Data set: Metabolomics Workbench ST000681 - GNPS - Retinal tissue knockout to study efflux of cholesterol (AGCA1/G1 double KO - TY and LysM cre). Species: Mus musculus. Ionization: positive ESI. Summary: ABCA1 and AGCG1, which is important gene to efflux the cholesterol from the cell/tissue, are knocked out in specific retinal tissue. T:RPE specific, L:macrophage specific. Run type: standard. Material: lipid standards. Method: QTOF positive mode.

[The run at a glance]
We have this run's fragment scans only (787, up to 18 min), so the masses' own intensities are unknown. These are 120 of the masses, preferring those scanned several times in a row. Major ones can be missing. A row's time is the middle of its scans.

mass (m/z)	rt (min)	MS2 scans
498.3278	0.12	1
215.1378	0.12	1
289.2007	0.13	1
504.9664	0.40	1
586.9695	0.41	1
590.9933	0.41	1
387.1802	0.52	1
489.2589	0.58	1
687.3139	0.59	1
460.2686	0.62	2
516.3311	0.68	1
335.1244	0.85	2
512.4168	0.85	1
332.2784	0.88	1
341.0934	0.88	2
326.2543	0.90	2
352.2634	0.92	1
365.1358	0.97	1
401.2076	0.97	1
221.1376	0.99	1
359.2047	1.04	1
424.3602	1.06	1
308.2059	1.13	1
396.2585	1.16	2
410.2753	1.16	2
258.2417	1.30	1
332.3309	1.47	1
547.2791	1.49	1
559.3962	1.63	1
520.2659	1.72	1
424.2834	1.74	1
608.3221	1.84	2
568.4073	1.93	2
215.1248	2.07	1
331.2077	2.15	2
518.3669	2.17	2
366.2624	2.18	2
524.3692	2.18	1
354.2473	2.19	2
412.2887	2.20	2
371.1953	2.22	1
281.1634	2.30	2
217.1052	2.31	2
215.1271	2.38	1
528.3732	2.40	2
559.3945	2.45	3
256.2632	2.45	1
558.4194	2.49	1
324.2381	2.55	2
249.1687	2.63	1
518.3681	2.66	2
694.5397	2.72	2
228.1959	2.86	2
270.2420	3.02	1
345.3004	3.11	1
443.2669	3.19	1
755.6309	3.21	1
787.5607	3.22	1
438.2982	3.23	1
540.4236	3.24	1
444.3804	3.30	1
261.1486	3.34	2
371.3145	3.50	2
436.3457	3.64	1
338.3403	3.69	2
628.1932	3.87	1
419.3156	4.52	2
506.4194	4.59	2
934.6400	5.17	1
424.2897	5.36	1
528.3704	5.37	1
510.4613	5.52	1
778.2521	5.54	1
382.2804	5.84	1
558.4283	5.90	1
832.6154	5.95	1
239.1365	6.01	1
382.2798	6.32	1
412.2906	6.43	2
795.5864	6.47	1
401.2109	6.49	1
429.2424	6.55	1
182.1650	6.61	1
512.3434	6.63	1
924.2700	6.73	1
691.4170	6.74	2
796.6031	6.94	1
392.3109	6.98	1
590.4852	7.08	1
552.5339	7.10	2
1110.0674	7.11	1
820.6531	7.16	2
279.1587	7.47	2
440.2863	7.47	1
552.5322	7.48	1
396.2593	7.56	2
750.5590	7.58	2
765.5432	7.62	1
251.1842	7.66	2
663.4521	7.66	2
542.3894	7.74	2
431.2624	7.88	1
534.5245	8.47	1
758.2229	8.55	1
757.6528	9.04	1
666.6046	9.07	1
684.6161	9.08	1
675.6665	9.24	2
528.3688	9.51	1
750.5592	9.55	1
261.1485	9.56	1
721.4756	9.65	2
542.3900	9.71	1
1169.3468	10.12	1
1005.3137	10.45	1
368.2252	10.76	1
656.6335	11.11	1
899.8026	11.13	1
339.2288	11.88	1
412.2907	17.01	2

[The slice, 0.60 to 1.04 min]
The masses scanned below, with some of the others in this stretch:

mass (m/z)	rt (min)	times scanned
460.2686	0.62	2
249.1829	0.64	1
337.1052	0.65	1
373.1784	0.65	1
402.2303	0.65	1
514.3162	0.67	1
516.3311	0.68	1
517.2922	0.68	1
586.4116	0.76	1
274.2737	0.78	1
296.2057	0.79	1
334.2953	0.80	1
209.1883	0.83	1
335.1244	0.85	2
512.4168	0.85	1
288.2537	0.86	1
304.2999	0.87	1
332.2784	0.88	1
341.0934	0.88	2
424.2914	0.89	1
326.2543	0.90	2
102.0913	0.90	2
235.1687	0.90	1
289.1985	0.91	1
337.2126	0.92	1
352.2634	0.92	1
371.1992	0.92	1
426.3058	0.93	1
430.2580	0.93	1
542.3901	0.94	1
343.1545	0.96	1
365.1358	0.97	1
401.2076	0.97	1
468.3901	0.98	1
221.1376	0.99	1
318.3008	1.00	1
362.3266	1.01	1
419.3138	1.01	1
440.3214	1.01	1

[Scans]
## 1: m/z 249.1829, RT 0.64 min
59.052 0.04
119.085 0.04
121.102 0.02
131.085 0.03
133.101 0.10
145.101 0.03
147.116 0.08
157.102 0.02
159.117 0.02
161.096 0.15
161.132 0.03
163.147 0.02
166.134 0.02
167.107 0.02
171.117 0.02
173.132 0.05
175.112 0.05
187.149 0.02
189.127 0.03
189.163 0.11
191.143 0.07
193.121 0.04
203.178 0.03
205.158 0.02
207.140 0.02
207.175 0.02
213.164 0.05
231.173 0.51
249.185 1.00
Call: C16H25O2+; most likely C16H24O2 as [M+H]+. No structure assigned. Confidence 0.81.
Assigned peaks: 249.185 C16H25O2+ (precursor); 231.173 C16H23O+; 213.164 C16H21+; 207.140 C13H19O2+; 203.178 C15H23+; 193.121 C12H17O2+; 191.143 C13H19O+; 189.163 C14H21+; 189.127 C13H17O+; 187.149 C14H19+; 175.112 C12H15O+; 173.132 C13H17+; 171.117 C13H15+; 161.132 C12H17+; 161.096 C11H13O+; 147.116 C11H15+; 145.101 C11H13+; 133.101 C10H13+; 131.085 C10H11+; 119.085 C9H11+

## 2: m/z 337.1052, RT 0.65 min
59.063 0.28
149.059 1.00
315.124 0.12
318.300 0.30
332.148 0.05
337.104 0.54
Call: [M+Na]+ of C18H18O5, probably Diethylene glycol dibenzoate, O=C(OCCOCCOC(=O)c1ccccc1)c1ccccc1. Confidence 0.80. Class: Benzene and substituted derivatives. Another ion of the same compound would help confirm this.
Assigned peaks: 337.104 C18H18NaO5+ (precursor); 149.059 C9H9O2+

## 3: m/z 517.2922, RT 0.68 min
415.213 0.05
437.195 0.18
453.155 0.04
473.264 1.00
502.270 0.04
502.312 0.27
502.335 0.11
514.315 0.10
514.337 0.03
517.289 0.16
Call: Tentative composition C29H37N6O3+. Confidence 0.51.
Assigned peaks: 517.289 C29H37N6O3+ (precursor); 473.264 C27H33N6O2+; 415.213 C25H27N4O2+

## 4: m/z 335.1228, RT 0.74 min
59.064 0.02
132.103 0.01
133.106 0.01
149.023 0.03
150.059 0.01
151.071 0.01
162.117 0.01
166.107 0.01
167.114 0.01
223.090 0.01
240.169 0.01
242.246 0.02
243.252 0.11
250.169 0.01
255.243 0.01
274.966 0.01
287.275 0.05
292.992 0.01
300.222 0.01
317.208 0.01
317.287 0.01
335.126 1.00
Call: Tentative composition C19H20NaO4+. Another ion of the same compound would help confirm this.

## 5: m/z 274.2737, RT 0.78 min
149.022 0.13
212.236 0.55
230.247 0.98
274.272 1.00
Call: C16H36NO2+; most likely C16H35NO2 as [M+H]+. No structure assigned. Confidence 0.78.
Assigned peaks: 274.272 C16H36NO2+ (precursor); 230.247 C14H32NO+; 212.236 C14H30N+
Ranked candidates for C16H32O2 [M+NH4]+: 16% Palmitic acid, CCCCCCCCCCCCCCCC(=O)O; 84% none of these

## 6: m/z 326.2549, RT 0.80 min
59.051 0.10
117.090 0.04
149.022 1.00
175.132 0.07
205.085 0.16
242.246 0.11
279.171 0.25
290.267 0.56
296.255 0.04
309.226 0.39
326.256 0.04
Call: C15H36NO6+; most likely C15H32O6 as [M+NH4]+. No structure assigned.

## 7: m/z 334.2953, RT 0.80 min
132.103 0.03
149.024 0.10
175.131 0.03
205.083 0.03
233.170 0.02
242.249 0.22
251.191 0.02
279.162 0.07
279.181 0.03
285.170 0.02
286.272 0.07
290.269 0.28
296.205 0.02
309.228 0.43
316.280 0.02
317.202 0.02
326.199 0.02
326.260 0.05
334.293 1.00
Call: Tentative composition C18H40NO4+. This scan alone may not settle the call.

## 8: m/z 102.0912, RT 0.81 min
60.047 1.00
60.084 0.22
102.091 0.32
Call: Tentative composition C5H12NO+. Much of the strong signal is not assigned to this ion.

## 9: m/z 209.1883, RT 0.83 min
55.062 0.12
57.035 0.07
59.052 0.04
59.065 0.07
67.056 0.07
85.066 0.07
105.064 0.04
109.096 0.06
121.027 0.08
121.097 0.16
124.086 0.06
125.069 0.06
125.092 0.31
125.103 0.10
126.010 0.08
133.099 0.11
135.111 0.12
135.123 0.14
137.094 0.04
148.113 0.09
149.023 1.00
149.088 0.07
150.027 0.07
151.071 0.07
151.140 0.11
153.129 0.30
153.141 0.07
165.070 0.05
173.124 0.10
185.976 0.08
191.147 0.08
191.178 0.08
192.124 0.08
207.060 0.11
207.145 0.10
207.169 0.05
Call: Unassigned.

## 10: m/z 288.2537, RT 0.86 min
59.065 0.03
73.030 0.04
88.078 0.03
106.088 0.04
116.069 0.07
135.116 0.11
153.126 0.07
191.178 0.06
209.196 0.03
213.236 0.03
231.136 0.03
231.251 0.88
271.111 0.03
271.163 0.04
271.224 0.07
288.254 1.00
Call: Tentative composition C16H34NO3+. The call may need more than this one scan.

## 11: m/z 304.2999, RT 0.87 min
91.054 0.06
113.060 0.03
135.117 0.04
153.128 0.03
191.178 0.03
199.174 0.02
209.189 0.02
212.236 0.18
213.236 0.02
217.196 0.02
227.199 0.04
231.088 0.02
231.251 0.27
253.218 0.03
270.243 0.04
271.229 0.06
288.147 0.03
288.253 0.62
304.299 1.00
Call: Tentative composition C21H38N+.

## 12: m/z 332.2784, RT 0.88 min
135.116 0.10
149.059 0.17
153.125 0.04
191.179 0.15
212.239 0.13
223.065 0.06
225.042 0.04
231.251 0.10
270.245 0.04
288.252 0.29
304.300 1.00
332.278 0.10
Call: Tentative composition C18H38NO4+. This scan alone may not settle the call. Much of the strong signal is not assigned to this ion.

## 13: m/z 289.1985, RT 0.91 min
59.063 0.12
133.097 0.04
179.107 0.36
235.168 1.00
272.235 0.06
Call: Neutral losses: 3 H2O to 235.168.

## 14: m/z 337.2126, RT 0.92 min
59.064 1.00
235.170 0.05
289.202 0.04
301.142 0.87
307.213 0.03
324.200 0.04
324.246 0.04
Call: Likely metal adduct ion. Confidence 0.54.

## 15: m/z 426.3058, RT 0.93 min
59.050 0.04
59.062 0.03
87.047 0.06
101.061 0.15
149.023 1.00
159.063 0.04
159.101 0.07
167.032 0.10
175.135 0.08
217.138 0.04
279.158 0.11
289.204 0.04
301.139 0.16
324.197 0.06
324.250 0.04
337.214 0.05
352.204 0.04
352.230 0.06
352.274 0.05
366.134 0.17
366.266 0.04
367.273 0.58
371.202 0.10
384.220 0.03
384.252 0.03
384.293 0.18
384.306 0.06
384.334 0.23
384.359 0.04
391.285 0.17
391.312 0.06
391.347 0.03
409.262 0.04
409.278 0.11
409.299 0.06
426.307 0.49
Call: Neutral losses: NH3 to 409.278, C2H2O to 384.293. Low-mass fragments fit 101.061 C5H9O2+.

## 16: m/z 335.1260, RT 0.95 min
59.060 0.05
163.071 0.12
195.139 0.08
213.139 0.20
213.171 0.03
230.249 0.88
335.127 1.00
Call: Ion formula C19H20NaO4+; adduct and structure open. Another ion of the same compound would help confirm this. Much of the strong signal is not assigned to this ion.

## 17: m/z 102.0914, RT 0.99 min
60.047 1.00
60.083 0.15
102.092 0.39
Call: Tentative composition C5H12NO+. Much of the strong signal is not assigned to this ion.

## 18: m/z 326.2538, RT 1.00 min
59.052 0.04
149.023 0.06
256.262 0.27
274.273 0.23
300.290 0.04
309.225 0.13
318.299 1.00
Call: Tentative composition C15H36NO6+. The call may need more than this one scan. Much of the strong signal is not assigned to this ion.

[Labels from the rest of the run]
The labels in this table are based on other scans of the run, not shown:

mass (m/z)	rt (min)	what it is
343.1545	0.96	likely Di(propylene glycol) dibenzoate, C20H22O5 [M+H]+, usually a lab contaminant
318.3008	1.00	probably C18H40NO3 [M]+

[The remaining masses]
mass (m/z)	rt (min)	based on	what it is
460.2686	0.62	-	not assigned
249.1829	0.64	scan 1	probably C16H24O2 [M+H]+
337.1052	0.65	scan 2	likely Diethylene glycol dibenzoate, C18H18O5 [M+Na]+, usually a lab contaminant
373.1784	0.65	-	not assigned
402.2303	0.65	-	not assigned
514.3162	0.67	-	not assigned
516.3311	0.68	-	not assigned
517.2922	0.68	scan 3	tentatively C29H37N6O3+
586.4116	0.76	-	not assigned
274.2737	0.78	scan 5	probably C16H35NO2 [M+H]+
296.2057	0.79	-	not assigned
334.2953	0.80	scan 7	tentatively C18H40NO4+
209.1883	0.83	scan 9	not assigned
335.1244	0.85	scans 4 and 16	tentatively C19H20NaO4+
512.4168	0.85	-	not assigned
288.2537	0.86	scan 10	tentatively C16H34NO3+
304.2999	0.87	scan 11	tentatively C21H38N+
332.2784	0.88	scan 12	tentatively C18H38NO4+ (the spectrum may be mixed)
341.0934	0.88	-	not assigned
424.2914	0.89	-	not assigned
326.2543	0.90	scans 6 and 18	probably C15H32O6 [M+NH4]+
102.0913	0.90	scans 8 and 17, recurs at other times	tentatively C5H12NO+ (the spectrum may be mixed) (perhaps background, or a peak's tail)
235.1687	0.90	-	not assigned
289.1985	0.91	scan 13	not assigned
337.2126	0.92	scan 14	probably a metal adduct ion
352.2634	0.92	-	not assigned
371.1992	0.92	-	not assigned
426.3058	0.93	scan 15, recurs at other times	not assigned (perhaps background, or a peak's tail)
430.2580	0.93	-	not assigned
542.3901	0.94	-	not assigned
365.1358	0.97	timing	probably [M+Na]+ of the molecule that gives 343.1545 (likely Di(propylene glycol) dibenzoate), usually a lab contaminant
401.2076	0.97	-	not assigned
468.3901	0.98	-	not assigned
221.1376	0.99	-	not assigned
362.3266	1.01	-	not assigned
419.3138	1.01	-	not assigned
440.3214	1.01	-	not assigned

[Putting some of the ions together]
- At 0.96 min, 2 masses probably come from one molecule, likely Di(propylene glycol) dibenzoate (C20H22O5), usually a lab contaminant: 343.1545 [M+H]+ and 365.1358 [M+Na]+.